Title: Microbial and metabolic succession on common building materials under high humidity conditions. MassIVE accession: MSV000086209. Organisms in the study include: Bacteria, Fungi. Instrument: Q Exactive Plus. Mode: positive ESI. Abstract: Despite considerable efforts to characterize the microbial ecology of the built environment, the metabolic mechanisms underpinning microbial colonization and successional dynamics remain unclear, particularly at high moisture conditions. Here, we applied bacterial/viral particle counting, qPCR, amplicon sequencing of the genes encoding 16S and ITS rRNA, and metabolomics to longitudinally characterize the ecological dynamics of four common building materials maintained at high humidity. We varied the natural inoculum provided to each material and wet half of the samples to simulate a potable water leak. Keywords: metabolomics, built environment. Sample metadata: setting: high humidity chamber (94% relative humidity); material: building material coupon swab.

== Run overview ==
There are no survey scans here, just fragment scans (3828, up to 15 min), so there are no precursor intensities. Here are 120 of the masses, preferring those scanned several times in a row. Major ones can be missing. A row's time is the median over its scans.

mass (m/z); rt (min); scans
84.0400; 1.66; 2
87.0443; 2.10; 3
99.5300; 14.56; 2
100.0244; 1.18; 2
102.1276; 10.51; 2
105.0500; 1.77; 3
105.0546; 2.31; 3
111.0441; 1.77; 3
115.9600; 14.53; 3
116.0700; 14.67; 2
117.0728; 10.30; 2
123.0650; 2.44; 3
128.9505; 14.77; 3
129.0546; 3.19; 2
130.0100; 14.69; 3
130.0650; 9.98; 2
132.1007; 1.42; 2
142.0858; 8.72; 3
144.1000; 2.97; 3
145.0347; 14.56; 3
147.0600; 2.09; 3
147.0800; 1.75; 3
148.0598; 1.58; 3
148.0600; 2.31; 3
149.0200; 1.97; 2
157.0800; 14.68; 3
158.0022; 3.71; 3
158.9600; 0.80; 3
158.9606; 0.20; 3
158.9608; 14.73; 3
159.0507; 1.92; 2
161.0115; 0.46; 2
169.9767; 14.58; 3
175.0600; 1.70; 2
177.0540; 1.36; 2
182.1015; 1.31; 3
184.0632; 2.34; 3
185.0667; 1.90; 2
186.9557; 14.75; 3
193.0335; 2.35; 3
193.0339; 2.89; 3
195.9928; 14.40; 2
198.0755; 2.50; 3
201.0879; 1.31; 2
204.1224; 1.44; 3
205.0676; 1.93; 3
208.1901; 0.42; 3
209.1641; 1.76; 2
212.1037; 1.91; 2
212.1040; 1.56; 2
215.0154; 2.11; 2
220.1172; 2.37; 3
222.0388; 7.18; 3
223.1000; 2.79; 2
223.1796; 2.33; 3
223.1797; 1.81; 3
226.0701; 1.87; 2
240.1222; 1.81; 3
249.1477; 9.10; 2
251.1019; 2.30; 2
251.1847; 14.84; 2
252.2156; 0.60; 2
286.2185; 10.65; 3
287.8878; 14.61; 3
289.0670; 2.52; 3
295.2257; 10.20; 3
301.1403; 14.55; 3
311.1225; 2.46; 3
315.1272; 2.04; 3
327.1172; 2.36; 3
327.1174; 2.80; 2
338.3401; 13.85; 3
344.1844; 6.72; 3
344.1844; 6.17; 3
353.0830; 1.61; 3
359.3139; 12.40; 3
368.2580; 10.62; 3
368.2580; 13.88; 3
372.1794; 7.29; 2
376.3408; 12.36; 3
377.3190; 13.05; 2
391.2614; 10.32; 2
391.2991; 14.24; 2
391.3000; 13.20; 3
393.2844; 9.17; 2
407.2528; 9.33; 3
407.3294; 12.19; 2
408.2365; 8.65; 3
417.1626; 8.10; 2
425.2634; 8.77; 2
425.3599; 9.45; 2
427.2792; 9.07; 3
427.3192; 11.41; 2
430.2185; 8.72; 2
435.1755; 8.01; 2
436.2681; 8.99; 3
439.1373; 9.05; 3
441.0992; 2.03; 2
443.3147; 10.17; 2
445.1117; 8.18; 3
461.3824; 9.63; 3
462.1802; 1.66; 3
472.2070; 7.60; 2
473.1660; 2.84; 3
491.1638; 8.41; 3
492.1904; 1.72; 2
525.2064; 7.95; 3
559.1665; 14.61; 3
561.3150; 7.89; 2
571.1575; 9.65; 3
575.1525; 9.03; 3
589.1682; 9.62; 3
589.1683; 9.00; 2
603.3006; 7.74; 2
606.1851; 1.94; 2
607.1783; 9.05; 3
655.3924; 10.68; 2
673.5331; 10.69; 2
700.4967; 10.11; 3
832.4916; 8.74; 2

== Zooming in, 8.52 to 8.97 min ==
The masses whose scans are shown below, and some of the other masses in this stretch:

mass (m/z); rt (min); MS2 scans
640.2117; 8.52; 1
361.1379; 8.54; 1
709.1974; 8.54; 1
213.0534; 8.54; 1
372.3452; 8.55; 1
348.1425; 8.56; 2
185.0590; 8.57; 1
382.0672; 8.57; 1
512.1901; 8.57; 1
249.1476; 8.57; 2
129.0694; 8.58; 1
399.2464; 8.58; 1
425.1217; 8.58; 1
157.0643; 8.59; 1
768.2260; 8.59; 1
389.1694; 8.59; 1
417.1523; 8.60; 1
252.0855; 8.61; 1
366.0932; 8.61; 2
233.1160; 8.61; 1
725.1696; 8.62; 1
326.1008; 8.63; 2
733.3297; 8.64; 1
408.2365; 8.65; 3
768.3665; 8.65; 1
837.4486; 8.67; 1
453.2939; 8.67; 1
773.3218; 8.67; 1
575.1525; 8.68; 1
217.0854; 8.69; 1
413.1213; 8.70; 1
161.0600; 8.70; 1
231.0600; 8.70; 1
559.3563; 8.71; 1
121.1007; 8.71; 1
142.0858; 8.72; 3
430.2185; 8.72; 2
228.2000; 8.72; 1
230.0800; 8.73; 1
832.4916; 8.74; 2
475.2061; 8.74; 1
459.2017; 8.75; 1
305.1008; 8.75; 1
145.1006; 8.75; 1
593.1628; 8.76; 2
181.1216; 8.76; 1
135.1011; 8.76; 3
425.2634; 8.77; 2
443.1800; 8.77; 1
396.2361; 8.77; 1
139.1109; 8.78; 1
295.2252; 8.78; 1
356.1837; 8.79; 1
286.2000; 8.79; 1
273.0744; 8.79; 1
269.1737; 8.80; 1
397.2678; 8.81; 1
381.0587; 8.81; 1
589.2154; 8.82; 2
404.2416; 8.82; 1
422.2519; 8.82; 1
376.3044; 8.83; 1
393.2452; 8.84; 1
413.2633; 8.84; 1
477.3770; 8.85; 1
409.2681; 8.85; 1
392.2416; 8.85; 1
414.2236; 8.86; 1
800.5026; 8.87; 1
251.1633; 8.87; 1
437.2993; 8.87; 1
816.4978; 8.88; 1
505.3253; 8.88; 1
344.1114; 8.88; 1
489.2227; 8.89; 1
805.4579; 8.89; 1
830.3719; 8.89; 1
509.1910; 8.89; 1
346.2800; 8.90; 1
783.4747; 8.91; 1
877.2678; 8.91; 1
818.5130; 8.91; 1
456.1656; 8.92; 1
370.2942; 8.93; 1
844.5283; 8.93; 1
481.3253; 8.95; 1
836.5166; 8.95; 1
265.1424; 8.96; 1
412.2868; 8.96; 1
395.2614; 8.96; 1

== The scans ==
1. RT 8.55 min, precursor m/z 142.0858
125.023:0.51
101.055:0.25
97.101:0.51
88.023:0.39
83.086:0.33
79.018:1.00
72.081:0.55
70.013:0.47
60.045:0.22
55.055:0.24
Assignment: Composition C7H12NO2+; not identified further. Possibly formed in the source. (p = 0.98).
Peak assignments: 55.055 C4H7+ loss of C3H5NO2; 60.045 C2H6NO+ loss of C5H6O; 72.081 C4H10N+ loss of C3H2O2; 79.018 C5H3O+; 83.086 C6H11+ loss of CHNO2

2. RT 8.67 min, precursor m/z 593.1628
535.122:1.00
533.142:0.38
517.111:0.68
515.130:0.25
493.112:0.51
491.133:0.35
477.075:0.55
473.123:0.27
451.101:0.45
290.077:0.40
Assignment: C31H29O12+; most likely C31H28O12 as [M+H]+. No structure assigned. (p = 0.99). Likely class: Naphthopyrans.
Peak assignments: 290.077 C15H14O6+•; 451.101 C24H19O9+ loss of C7H10O3; 473.123 C27H21O8+ loss of C4H8O4; 491.133 C27H23O9+ loss of C4H6O3; 493.112 C26H21O10+ loss of C5H8O2; 517.111 C28H21O10+ loss of C3H8O2; 533.142 C29H25O10+ loss of C2H4O2; 535.122 C28H23O11+ loss of C3H6O
Structure candidates for C31H28O12 [M+H]+, most likely first: 43% aurasperone C, COc1cc(OC)c2c(O)c3c(c(-c4c(O)cc5cc6c(c(O)c5c4OC)C(=O)CC(C)(O)O6)c2c1)OC(C)(O)CC3=O; 57% not listed

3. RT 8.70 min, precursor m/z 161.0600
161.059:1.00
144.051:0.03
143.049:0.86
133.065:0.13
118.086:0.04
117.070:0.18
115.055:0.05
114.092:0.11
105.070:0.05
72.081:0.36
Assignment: C10H9O2+; most likely C10H8O2 as [M+H]+. No structure assigned. (p = 0.83).
Peak assignments: 105.070 C8H9+ loss of C2O2; 115.055 C9H7+ loss of CH2O2; 117.070 C9H9+ loss of CO2; 133.065 C9H9O+ loss of CO; 143.049 C10H7O+ loss of H2O; 161.059 C10H9O2+ precursor

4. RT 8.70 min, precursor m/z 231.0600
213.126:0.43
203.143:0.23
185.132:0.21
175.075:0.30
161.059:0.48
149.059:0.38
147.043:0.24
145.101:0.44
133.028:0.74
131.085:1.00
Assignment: Low-mass fragments fit 131.085 C10H11+. No confident formula. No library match.

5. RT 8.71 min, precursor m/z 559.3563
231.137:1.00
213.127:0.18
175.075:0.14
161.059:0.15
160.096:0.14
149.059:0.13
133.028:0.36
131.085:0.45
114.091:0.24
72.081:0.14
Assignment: Low-mass fragments fit 131.085 C10H11+, 72.081 C4H10N+. No confident formula. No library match.

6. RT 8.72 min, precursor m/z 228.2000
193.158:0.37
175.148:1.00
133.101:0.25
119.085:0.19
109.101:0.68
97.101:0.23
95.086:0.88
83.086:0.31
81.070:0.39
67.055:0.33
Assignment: No confident formula. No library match.

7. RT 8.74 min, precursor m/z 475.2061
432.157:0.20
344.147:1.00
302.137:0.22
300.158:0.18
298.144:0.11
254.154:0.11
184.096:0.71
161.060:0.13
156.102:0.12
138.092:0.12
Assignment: Low-mass fragments fit 156.102 C8H14NO2+, 138.092 C8H12NO+. Ranked ion formulas (unconfirmed): C25H35N2O3S2+, score 0.16. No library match.

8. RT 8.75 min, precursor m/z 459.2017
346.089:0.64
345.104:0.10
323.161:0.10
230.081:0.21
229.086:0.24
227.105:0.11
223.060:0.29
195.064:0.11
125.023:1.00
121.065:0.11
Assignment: Low-mass fragments fit 121.065 C8H9O+. No confident formula. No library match.

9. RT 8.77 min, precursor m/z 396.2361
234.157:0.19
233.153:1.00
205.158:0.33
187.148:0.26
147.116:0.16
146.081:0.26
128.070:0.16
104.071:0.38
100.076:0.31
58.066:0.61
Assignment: Ion formula probably C21H34NO6+. (p = 0.83).
Peak assignments: 147.116 C11H15+; 187.148 C14H19+; 205.158 C14H21O+ loss of C7H13NO5; 233.153 C15H21O2+ loss of C6H13NO4

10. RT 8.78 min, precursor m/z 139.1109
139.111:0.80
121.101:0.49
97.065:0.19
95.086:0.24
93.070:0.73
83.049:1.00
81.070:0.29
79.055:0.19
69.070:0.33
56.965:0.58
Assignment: Composition C9H15O+; not identified further. (p = 1.00).
Peak assignments: 69.070 C5H9+ loss of C4H6O; 79.055 C6H7+ loss of C3H8O; 81.070 C6H9+ loss of C3H6O; 83.049 C5H7O+ loss of C4H8; 93.070 C7H9+ loss of C2H6O; 95.086 C7H11+ loss of C2H4O; 97.065 C6H9O+ loss of C3H6; 121.101 C9H13+ loss of H2O; 139.111 C9H15O+ precursor
Structure candidates for C9H14O [M+H]+, most likely first: 14% 2,4-Nonadienal, CCCCC=CC=CC=O; 10% Isophorone, CC1=CC(=O)CC(C)(C)C1; 4% CC(C)C1C=CC(=O)CC1; 72% not listed

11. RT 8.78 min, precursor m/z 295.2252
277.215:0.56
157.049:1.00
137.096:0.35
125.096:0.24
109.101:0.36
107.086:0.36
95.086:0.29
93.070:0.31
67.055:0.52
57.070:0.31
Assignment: Ion formula probably C18H31O3+. (p = 0.80).
Peak assignments: 57.070 C4H9+; 67.055 C5H7+; 93.070 C7H9+; 95.086 C7H11+; 107.086 C8H11+ loss of C10H20O3; 109.101 C8H13+ loss of C10H18O3; 125.096 C8H13O+ loss of C10H18O2; 137.096 C9H13O+ loss of C9H18O2; 277.215 C18H29O2+ loss of H2O

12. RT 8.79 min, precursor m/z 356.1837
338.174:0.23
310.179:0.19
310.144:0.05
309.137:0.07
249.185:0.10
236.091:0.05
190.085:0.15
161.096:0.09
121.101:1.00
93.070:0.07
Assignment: Composition C21H26NO4+; not identified further. (p = 1.00).
Peak assignments: 93.070 C7H9+; 121.101 C9H13+; 161.096 C11H13O+ loss of C10H13NO3; 190.085 C11H12NO2+ loss of C10H14O2; 236.091 C12H14NO4+ loss of C9H12; 310.144 C19H20NO3+ loss of C2H6O; 310.179 C20H24NO2+ loss of CH2O2; 338.174 C21H24NO3+ loss of H2O

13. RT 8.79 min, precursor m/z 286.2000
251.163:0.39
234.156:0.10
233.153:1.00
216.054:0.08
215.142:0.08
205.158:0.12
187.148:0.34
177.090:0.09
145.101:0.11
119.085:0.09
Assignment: C15H28NO4+; most likely C15H24O4 as [M+NH4]+. No structure assigned. (p = 0.93). Likely class: Prenol lipids.
Peak assignments: 119.085 C9H11+; 145.101 C11H13+; 187.148 C14H19+; 205.158 C14H21O+; 215.142 C15H19O+; 233.153 C15H21O2+ loss of 2 H2O + NH3; 251.163 C15H23O3+ loss of H2O + NH3

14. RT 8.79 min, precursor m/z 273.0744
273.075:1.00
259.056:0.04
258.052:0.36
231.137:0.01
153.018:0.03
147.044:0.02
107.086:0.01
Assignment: C15H13O5+; most likely C15H12O5 as [M+H]+. No structure assigned. (p = 0.98).
Peak assignments: 147.044 C9H7O2+ loss of C6H6O3; 153.018 C7H5O4+ loss of C8H8O; 258.052 C14H10O5+•; 273.075 C15H13O5+ precursor

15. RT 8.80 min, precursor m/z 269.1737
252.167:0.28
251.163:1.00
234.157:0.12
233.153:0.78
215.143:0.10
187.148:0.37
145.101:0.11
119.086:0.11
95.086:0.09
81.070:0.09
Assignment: Comes out with scan 13, and together they fit one molecule, C15H24O4, as [M+NH4]+ there and [M+H]+ here. The ion is then C15H25O4+.
Peak assignments: 81.070 C6H9+ loss of C9H16O4; 95.086 C7H11+ loss of C8H14O4; 119.086 C9H11+ loss of C6H14O4; 145.101 C11H13+; 187.148 C14H19+; 215.143 C15H19O+ loss of 3 H2O; 233.153 C15H21O2+ loss of 2 H2O; 251.163 C15H23O3+ loss of H2O

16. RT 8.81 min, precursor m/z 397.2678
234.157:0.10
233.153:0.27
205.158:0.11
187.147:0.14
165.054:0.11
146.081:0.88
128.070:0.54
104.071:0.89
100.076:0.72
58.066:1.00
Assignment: Ion formula probably C21H37N2O5+. (p = 0.66).
Peak assignments: 58.066 C3H8N+; 100.076 C5H10NO+; 104.071 C4H10NO2+; 128.070 C6H10NO2+; 146.081 C6H12NO3+; 165.054 C9H9O3+; 187.147 C14H19+; 205.158 C14H21O+ loss of C7H16N2O4; 233.153 C15H21O2+ loss of C6H16N2O3

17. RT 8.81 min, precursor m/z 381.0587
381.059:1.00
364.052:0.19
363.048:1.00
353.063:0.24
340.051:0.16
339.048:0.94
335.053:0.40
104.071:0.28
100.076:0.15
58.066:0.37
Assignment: Neutral losses: C2H2O to 339.048, CH2O2 to 335.053. Low-mass fragments fit 104.071 C4H10NO2+, 100.076 C5H10NO+, 58.066 C3H8N+. Ranked ion formulas (unconfirmed): C12H17N2O10S+, score 0.48. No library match.

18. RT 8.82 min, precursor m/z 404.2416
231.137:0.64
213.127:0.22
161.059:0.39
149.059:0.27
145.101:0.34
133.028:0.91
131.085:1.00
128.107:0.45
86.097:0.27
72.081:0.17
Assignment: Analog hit: Berkedrimane B | CC(=O)NC(C(=O)OC1CCC(C)(C)C2CC=C3C(=O)OCC3(O)C12C)C(C)C | [M+H-H2O]+ | delta +14.0157 | +CH2. (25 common, 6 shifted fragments) Ion formula C23H34NO5+. Likely change: one more CH2 (methylated form or homolog). Treat the relationship as a lead only.
Peak assignments: 72.081 C4H10N+; 86.097 C5H12N+; 128.107 C7H14NO+; 131.085 C10H11+; 133.028 C8H5O2+; 145.101 C11H13+; 149.059 C9H9O2+; 161.059 C10H9O2+; 213.127 C15H17O+ loss of C8H17NO4; 231.137 C15H19O2+ loss of C8H15NO3

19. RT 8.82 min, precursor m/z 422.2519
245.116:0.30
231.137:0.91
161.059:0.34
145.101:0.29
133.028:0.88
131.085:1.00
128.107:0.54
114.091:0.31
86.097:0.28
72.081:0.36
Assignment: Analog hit: Berkedrimane B | CC(=O)NC(C(=O)OC1CCC(C)(C)C2CC=C3C(=O)OCC3(O)C12C)C(C)C | [M+H]+ | delta +14.0157 | +CH2. 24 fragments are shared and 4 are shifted. Likely C23H35NO6, observed as [M+H]+. The link is tentative.
Peak assignments: 72.081 C4H10N+; 86.097 C5H12N+; 114.091 C6H12NO+; 128.107 C7H14NO+; 131.085 C10H11+; 133.028 C8H5O2+; 145.101 C11H13+; 161.059 C10H9O2+; 231.137 C15H19O2+ loss of C8H17NO4

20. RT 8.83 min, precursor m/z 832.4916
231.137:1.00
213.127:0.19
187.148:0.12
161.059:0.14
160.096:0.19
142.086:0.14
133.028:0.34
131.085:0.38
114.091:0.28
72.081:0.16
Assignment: Tentatively Berkedrimane B, CC(=O)NC(C(=O)OC1CCC(C)(C)C2CC=C3C(=O)OCC3(O)C12C)C(C)C or a related isomer (C22H33NO6, [2M+NH4]+). This ion alone may not settle the call. (p = 0.63).
Peak assignments: 72.081 C4H10N+; 114.091 C6H12NO+; 131.085 C10H11+; 133.028 C8H5O2+; 142.086 C7H12NO2+; 160.096 C7H14NO3+; 161.059 C10H9O2+; 187.148 C14H19+; 213.127 C15H17O+; 231.137 C15H19O2+

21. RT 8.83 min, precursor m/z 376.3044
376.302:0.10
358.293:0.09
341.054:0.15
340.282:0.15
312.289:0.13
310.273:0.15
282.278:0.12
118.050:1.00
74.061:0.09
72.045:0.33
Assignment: C20H42NO5+; most likely C20H41NO5 as [M+H]+. No structure assigned. (p = 0.98). Likely class: Carboxylic acids and derivatives.
Peak assignments: 72.045 C3H6NO+; 74.061 C3H8NO+; 118.050 C4H8NO3+; 282.278 C18H36NO+ loss of C2H6O4; 310.273 C19H36NO2+; 312.289 C19H38NO2+ loss of CH2O2 + H2O; 376.302 C20H42NO5+ precursor
Structure candidates for C20H41NO5 [M+H]+, most likely first: 19% CCCCCCCCCCCCCCC(O)C(O)C(CO)NCC(=O)O (in silico); 81% not listed

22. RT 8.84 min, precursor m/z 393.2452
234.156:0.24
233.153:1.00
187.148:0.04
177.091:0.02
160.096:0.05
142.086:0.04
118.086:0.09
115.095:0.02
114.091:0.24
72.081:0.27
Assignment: [M+H]+ of C22H33NO5; best candidate, uncertain: Berkedrimane A, CC(=O)NC(C(=O)OC1CCC(C)(C)C2CC=C3C(=O)OCC3C12C)C(C)C. (p = 0.50) Likely class: Naphthofurans. What was isolated is the M+1 isotope of that ion.

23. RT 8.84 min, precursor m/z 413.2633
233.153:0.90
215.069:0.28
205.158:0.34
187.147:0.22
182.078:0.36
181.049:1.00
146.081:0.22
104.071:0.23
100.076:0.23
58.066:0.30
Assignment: Low-mass fragments fit 146.081 C6H12NO3+, 104.071 C4H10NO2+, 100.076 C5H10NO+, 58.066 C3H8N+. No confident formula. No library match.

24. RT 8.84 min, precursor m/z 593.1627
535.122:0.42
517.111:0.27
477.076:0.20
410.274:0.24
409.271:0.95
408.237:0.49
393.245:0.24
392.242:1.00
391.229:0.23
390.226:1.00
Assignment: Composition C31H29O12+; not identified further. This scan alone may not settle the call. Some main peaks are unassigned, so the spectrum may be mixed.

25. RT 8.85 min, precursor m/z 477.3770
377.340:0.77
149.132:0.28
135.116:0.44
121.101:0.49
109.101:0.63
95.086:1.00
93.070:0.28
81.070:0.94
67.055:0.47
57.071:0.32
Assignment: C26H53O7+; most likely C26H52O7 as [M+H]+. No structure assigned. (p = 0.92).
Peak assignments: 57.071 C4H9+; 67.055 C5H7+; 81.070 C6H9+; 93.070 C7H9+; 95.086 C7H11+; 109.101 C8H13+; 121.101 C9H13+; 135.116 C10H15+; 149.132 C11H17+; 377.340 C25H45O2+

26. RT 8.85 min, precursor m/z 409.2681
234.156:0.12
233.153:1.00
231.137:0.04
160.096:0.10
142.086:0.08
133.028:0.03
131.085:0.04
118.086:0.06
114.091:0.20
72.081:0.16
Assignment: Composition C22H37N2O5+; not identified further. (p = 1.00).
Peak assignments: 72.081 C4H10N+; 114.091 C6H12NO+; 118.086 C5H12NO2+; 131.085 C10H11+; 142.086 C7H12NO2+; 160.096 C7H14NO3+; 231.137 C15H19O2+ loss of C7H18N2O3; 233.153 C15H21O2+ loss of C7H16N2O3

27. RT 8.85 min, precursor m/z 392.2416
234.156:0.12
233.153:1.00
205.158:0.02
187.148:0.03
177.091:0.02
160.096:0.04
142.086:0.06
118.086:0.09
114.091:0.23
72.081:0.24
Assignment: Composition C22H34NO5+; not identified further. (p = 1.00). Likely class: Naphthofurans.
Peak assignments: 72.081 C4H10N+; 114.091 C6H12NO+; 118.086 C5H12NO2+; 142.086 C7H12NO2+; 160.096 C7H14NO3+; 233.153 C15H21O2+ loss of C7H13NO3

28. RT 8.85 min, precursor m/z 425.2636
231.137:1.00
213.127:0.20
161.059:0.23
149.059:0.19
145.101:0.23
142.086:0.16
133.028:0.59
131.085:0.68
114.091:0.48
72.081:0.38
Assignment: Comes out with scan 20, and together they fit one molecule, C22H33NO6, as [2M+NH4]+ there and [M+NH4]+ here. Tentative: Berkedrimane B (C22H33NO6, [M+NH4]+), CC(=O)NC(C(=O)OC1CCC(C)(C)C2CC=C3C(=O)OCC3(O)C12C)C(C)C, or a close isomer. Class: Organoheterocyclic compounds > Naphthofurans.
Peak assignments: 72.081 C4H10N+; 114.091 C6H12NO+; 131.085 C10H11+; 133.028 C8H5O2+; 142.086 C7H12NO2+; 145.101 C11H13+; 149.059 C9H9O2+; 161.059 C10H9O2+; 213.127 C15H17O+; 231.137 C15H19O2+ loss of C7H18N2O4

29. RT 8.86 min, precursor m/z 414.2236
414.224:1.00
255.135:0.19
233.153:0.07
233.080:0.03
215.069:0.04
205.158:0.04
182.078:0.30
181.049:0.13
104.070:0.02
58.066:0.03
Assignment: C22H33NNaO5+; most likely C22H33NO5 as [M+Na]+. No structure assigned. (p = 0.95).
Peak assignments: 58.066 C3H8N+; 104.070 C4H10NO2+; 181.049 C9H9O4+; 182.078 C7H13NNaO3+; 205.158 C14H21O+; 215.069 C13H11O3+; 233.080 C13H13O4+ loss of C9H20NNaO; 233.153 C15H21O2+ loss of C7H12NNaO3; 255.135 C15H20NaO2+ loss of C7H13NO3; 414.224 C22H33NNaO5+ precursor

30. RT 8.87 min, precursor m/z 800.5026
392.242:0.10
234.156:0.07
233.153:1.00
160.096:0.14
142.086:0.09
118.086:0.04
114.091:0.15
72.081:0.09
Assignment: Tentatively Purpuride, CC(=O)NC(C(=O)OC1CCC(C)(C)C2CCC3=C(COC3=O)C12C)C(C)C or a related isomer (C22H33NO5, [2M+NH4]+). This ion alone may not settle the call. (p = 0.55).
Peak assignments: 72.081 C4H10N+; 114.091 C6H12NO+; 118.086 C5H12NO2+; 142.086 C7H12NO2+; 160.096 C7H14NO3+; 233.153 C15H21O2+; 392.242 C22H34NO5+

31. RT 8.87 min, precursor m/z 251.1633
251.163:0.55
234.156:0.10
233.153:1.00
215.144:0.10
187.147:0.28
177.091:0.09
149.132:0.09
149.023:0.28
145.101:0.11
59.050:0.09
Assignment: Comes out with scan 13, and the two masses fit one molecule, C15H24O4, as [M+NH4]+ there and [M+H-H2O]+ here. So this ion is probably C15H23O3+.
Peak assignments: 59.050 C3H7O+ loss of C12H16O2; 145.101 C11H13+ loss of C4H10O3; 149.132 C11H17+ loss of C4H6O3; 177.091 C11H13O2+ loss of C4H10O; 187.147 C14H19+ loss of CH2O2 + H2O; 215.144 C15H19O+ loss of 2 H2O; 233.153 C15H21O2+ loss of H2O; 251.163 C15H23O3+ precursor

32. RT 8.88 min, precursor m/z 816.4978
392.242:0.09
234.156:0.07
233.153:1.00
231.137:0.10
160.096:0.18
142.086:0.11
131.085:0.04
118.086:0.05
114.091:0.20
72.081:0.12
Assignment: Ion formula probably C40H66N9O9+. This scan alone may not settle the call. (p = 0.74).
Peak assignments: 72.081 C4H10N+; 114.091 C6H12NO+; 118.086 C5H12NO2+; 131.085 C10H11+; 142.086 C7H12NO2+; 160.096 C7H14NO3+; 231.137 C15H19O2+; 233.153 C15H21O2+

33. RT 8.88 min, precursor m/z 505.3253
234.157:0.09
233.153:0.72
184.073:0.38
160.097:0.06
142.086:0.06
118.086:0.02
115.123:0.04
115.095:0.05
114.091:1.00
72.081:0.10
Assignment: Low-mass fragments fit 160.097 C7H14NO3+, 114.091 C6H12NO+, 72.081 C4H10N+. Ranked ion formulas (unconfirmed): C28H45N2O6+, score 0.49. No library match.

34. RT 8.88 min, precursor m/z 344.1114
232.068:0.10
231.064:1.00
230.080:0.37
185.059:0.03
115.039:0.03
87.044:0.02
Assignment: C18H18NO6+; most likely C18H17NO6 as [M+H]+. No structure assigned. (p = 0.93). Likely class: Pyrans.
Peak assignments: 230.080 C13H12NO3+ loss of C5H6O3; 231.064 C13H11O4+ loss of C5H7NO2
Structure candidates for C18H17NO6 [M+H]+, most likely first: 52% Pestalamide A, CC(CC(=O)NC(=O)c1coc(Cc2ccccc2)cc1=O)C(=O)O; 3% CC(CC(=O)O)C(=O)NC(=O)c1coc(Cc2ccccc2)cc1=O (in silico); 45% not listed

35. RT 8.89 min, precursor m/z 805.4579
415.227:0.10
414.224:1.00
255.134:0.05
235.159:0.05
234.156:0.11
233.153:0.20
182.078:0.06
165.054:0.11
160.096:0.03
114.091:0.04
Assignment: Comes out with scan 30, and together they fit one molecule, C22H33NO5, as [2M+NH4]+ there and [2M+Na]+ here. Without that clue: [2M+Na]+ of C22H33NO5; best candidate, uncertain: Berkedrimane A, CC(=O)NC(C(=O)OC1CCC(C)(C)C2CC=C3C(=O)OCC3C12C)C(C)C. (p = 0.53). Likely class: Naphthofurans. This ion alone may not settle the call.
Peak assignments: 165.054 C9H9O3+; 182.078 C7H13NNaO3+; 233.153 C15H21O2+; 414.224 C22H33NNaO5+

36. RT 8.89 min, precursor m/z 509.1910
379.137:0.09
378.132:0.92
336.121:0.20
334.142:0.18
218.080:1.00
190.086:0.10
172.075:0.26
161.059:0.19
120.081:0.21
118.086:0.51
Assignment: Low-mass fragments fit 120.081 C8H10N+, 118.086 C5H12NO2+. Often a marker: 120.081 (phenylalanine immonium); isomers are possible. Ranked ion formulas (unconfirmed): C27H29N2O8+, score 0.11. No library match.

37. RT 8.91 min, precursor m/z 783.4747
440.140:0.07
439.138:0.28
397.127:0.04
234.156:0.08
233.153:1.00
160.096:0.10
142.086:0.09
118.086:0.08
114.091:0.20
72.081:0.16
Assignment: Comes out with scan 30, and the two masses fit one molecule, C22H33NO5, as [2M+NH4]+ there and [2M+H]+ here. That would make the ion C44H67N2O10+.
Peak assignments: 72.081 C4H10N+; 114.091 C6H12NO+; 118.086 C5H12NO2+; 142.086 C7H12NO2+; 160.096 C7H14NO3+; 233.153 C15H21O2+; 439.138 C24H23O8+

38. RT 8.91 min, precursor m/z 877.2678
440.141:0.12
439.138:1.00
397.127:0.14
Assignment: C48H45O16+; most likely C24H22O8 as [2M+H]+. No structure assigned. This ion alone may not settle the call. (p = 0.85).
Peak assignments: 397.127 C22H21O7+; 439.138 C24H23O8+

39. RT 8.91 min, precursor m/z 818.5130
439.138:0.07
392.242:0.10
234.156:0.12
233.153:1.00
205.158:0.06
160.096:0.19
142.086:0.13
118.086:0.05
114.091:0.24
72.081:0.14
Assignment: Low-mass fragments fit 114.091 C6H12NO+, 72.081 C4H10N+. No confident formula. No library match.

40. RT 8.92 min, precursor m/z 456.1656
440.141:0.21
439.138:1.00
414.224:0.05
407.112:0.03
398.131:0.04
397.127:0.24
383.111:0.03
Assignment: Elutes with scan 38, and together they fit one molecule, C24H22O8, as [2M+H]+ there and [M+NH4]+ here. Without that clue: Ranked ion formulas (unconfirmed): C24H26NO8+, score 0.32; C21H26F3N3O3P+, score 0.20; C22H28F2NO5S+, score 0.15. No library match.

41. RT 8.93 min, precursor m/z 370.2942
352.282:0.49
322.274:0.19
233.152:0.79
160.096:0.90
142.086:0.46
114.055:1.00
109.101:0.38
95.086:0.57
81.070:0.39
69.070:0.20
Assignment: Composition C21H40NO4+; not identified further. (p = 0.97).
Peak assignments: 69.070 C5H9+; 81.070 C6H9+; 95.086 C7H11+; 109.101 C8H13+; 114.055 C5H8NO2+; 142.086 C7H12NO2+; 160.096 C7H14NO3+; 322.274 C20H36NO2+ loss of CH4O2

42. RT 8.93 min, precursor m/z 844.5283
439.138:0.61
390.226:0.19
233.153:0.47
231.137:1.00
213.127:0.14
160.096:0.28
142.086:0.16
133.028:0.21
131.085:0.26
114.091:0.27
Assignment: Low-mass fragments fit 131.085 C10H11+, 114.091 C6H12NO+. No confident formula. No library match.

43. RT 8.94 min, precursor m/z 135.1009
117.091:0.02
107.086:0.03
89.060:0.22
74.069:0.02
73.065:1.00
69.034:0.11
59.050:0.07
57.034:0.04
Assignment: Likely 2-(2-Ethoxyethoxy)ethanol, CCOCCOCCO (C6H14O3, [M+H]+). (p = 0.80). Likely class: Organooxygen compounds.
Peak assignments: 57.034 C3H5O+; 59.050 C3H7O+ loss of C3H8O2; 69.034 C4H5O+; 73.065 C4H9O+ (piece *CCOCC); 89.060 C4H9O2+ loss of C2H6O
Structure candidates for C6H14O3 [M+H]+, most likely first: 80% 2-(2-Ethoxyethoxy)ethanol, CCOCCOCCO; 20% not listed

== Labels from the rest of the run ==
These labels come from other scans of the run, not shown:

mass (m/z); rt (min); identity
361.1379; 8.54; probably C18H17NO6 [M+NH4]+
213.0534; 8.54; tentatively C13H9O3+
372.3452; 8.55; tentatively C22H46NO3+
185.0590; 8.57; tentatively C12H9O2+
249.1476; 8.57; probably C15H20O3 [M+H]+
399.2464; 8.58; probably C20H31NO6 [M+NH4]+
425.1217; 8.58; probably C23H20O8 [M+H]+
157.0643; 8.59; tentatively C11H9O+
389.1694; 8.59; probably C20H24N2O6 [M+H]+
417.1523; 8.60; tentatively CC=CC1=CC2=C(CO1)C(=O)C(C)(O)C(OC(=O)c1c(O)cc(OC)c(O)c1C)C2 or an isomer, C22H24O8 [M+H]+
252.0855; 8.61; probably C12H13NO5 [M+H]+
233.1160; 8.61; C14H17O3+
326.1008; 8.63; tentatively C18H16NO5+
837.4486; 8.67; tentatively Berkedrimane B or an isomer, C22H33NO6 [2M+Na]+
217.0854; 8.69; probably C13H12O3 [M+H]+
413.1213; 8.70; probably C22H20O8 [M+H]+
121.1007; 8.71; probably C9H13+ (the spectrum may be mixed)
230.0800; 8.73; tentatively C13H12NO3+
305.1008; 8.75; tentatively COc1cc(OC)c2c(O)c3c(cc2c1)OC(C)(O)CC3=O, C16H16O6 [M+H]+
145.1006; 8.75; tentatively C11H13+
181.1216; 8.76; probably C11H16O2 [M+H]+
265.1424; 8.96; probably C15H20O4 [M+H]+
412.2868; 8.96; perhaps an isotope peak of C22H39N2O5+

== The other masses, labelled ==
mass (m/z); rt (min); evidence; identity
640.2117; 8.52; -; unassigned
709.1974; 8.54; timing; probably [2M+Na]+ of the molecule that gives 361.1379 (C18H17NO6)
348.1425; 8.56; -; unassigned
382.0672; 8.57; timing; probably [M+K]+ of the molecule that gives 361.1379 (C18H17NO6)
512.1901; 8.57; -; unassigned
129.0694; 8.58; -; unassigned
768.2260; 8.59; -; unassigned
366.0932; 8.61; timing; probably [M+Na]+ of the molecule that gives 361.1379 (C18H17NO6)
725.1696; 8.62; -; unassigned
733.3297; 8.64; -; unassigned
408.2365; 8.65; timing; probably [M+H]+ of the molecule that gives 837.4486 (tentatively Berkedrimane B or an isomer)
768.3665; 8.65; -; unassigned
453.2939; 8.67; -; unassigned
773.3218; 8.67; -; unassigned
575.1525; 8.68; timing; probably [M+H-H2O]+ of the molecule that gives 593.1628 (C31H28O12)
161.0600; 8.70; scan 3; probably C10H8O2 [M+H]+
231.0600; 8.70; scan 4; unassigned
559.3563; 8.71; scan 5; unassigned
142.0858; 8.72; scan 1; C7H12NO2+
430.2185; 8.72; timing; probably [M+Na]+ of the molecule that gives 425.2634 (tentatively Berkedrimane B or an isomer)
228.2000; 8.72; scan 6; unassigned
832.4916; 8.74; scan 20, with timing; probably [2M+NH4]+ of the molecule that gives 425.2634 (tentatively Berkedrimane B or an isomer)
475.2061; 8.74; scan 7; unassigned
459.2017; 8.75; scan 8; unassigned
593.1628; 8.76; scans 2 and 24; probably C31H28O12 [M+H]+
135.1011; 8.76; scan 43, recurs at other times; likely 2-(2-Ethoxyethoxy)ethanol, C6H14O3 [M+H]+, usually a lab contaminant (perhaps background, or a peak's tail)
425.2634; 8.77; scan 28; tentatively Berkedrimane B or an isomer, C22H33NO6 [M+NH4]+
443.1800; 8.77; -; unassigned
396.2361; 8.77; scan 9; tentatively C21H34NO6+
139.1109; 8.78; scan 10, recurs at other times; C9H15O+ (perhaps background, or a peak's tail)
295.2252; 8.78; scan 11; tentatively C18H31O3+
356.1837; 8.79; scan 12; C21H26NO4+
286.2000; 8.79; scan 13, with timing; probably [M+NH4]+ of the molecule that gives 269.1737 (C15H24O4)
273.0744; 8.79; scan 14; probably C15H12O5 [M+H]+
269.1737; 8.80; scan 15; probably C15H24O4 [M+H]+
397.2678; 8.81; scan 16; tentatively C21H37N2O5+
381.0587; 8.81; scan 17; unassigned
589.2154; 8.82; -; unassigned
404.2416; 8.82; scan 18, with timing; probably [M+H-H2O]+ of the molecule that gives 422.2519 (C23H35NO6)
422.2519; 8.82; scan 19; probably C23H35NO6 [M+H]+
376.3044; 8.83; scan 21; probably C20H41NO5 [M+H]+
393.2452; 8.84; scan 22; perhaps an isotope peak of C22H34NO5+
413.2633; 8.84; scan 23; unassigned
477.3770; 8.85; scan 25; probably C26H52O7 [M+H]+
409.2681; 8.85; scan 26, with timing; probably [M+NH4]+ of the molecule that gives 800.5026 (tentatively Purpuride or an isomer)
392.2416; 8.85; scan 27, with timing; probably [M+H]+ of the molecule that gives 800.5026 (tentatively Purpuride or an isomer)
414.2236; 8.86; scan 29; probably C22H33NO5 [M+Na]+
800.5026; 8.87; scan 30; tentatively Purpuride or an isomer, C22H33NO5 [2M+NH4]+
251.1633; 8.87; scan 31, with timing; probably [M+H-H2O]+ of the molecule that gives 269.1737 (C15H24O4)
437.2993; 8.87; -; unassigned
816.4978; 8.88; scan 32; tentatively C40H66N9O9+
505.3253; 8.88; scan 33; unassigned
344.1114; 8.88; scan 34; probably C18H17NO6 [M+H]+
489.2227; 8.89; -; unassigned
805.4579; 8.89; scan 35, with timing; tentatively Berkedrimane A, C22H33NO5 [2M+Na]+, though it may just be [2M+Na]+ of the molecule that gives 800.5026 (tentatively Purpuride or an isomer)
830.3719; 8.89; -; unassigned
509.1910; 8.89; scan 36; unassigned
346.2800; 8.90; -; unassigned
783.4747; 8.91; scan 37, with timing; probably [2M+H]+ of the molecule that gives 800.5026 (tentatively Purpuride or an isomer)
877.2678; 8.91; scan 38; probably C24H22O8 [2M+H]+
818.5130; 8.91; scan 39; unassigned
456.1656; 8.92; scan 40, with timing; probably [M+NH4]+ of the molecule that gives 877.2678 (C24H22O8)
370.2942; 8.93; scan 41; C21H40NO4+
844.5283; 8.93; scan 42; unassigned
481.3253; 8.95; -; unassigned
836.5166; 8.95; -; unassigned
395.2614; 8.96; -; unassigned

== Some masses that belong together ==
- At 8.54 min, 4 masses probably come from one molecule, C18H17NO6: 361.1379 [M+NH4]+, 366.0932 [M+Na]+, 382.0672 [M+K]+ and 709.1974 [2M+Na]+.
- At 8.67 min, 2 masses probably come from one molecule, tentatively Berkedrimane B or an isomer (C22H33NO6): 837.4486 [2M+Na]+ and 408.2365 [M+H]+.
- At 8.76 min, 2 masses probably come from one molecule, C31H28O12: 593.1628 [M+H]+ and 575.1525 [M+H-H2O]+.
- At 8.77 min, 3 masses probably come from one molecule, tentatively Berkedrimane B or an isomer (C22H33NO6): 425.2634 [M+NH4]+, 430.2185 [M+Na]+ and 832.4916 [2M+NH4]+.
- At 8.80 min, 3 masses probably come from one molecule, C15H24O4: 269.1737 [M+H]+, 286.2000 [M+NH4]+ and 251.1633 [M+H-H2O]+.
- At 8.82 min, 2 masses probably come from one molecule, C23H35NO6: 422.2519 [M+H]+ and 404.2416 [M+H-H2O]+.
- At 8.87 min, 4 masses probably come from one molecule, tentatively Purpuride or an isomer (C22H33NO5): 800.5026 [2M+NH4]+, 392.2416 [M+H]+, 409.2681 [M+NH4]+ and 783.4747 [2M+H]+.
- At 8.91 min, 2 masses probably come from one molecule, C24H22O8: 877.2678 [2M+H]+ and 456.1656 [M+NH4]+.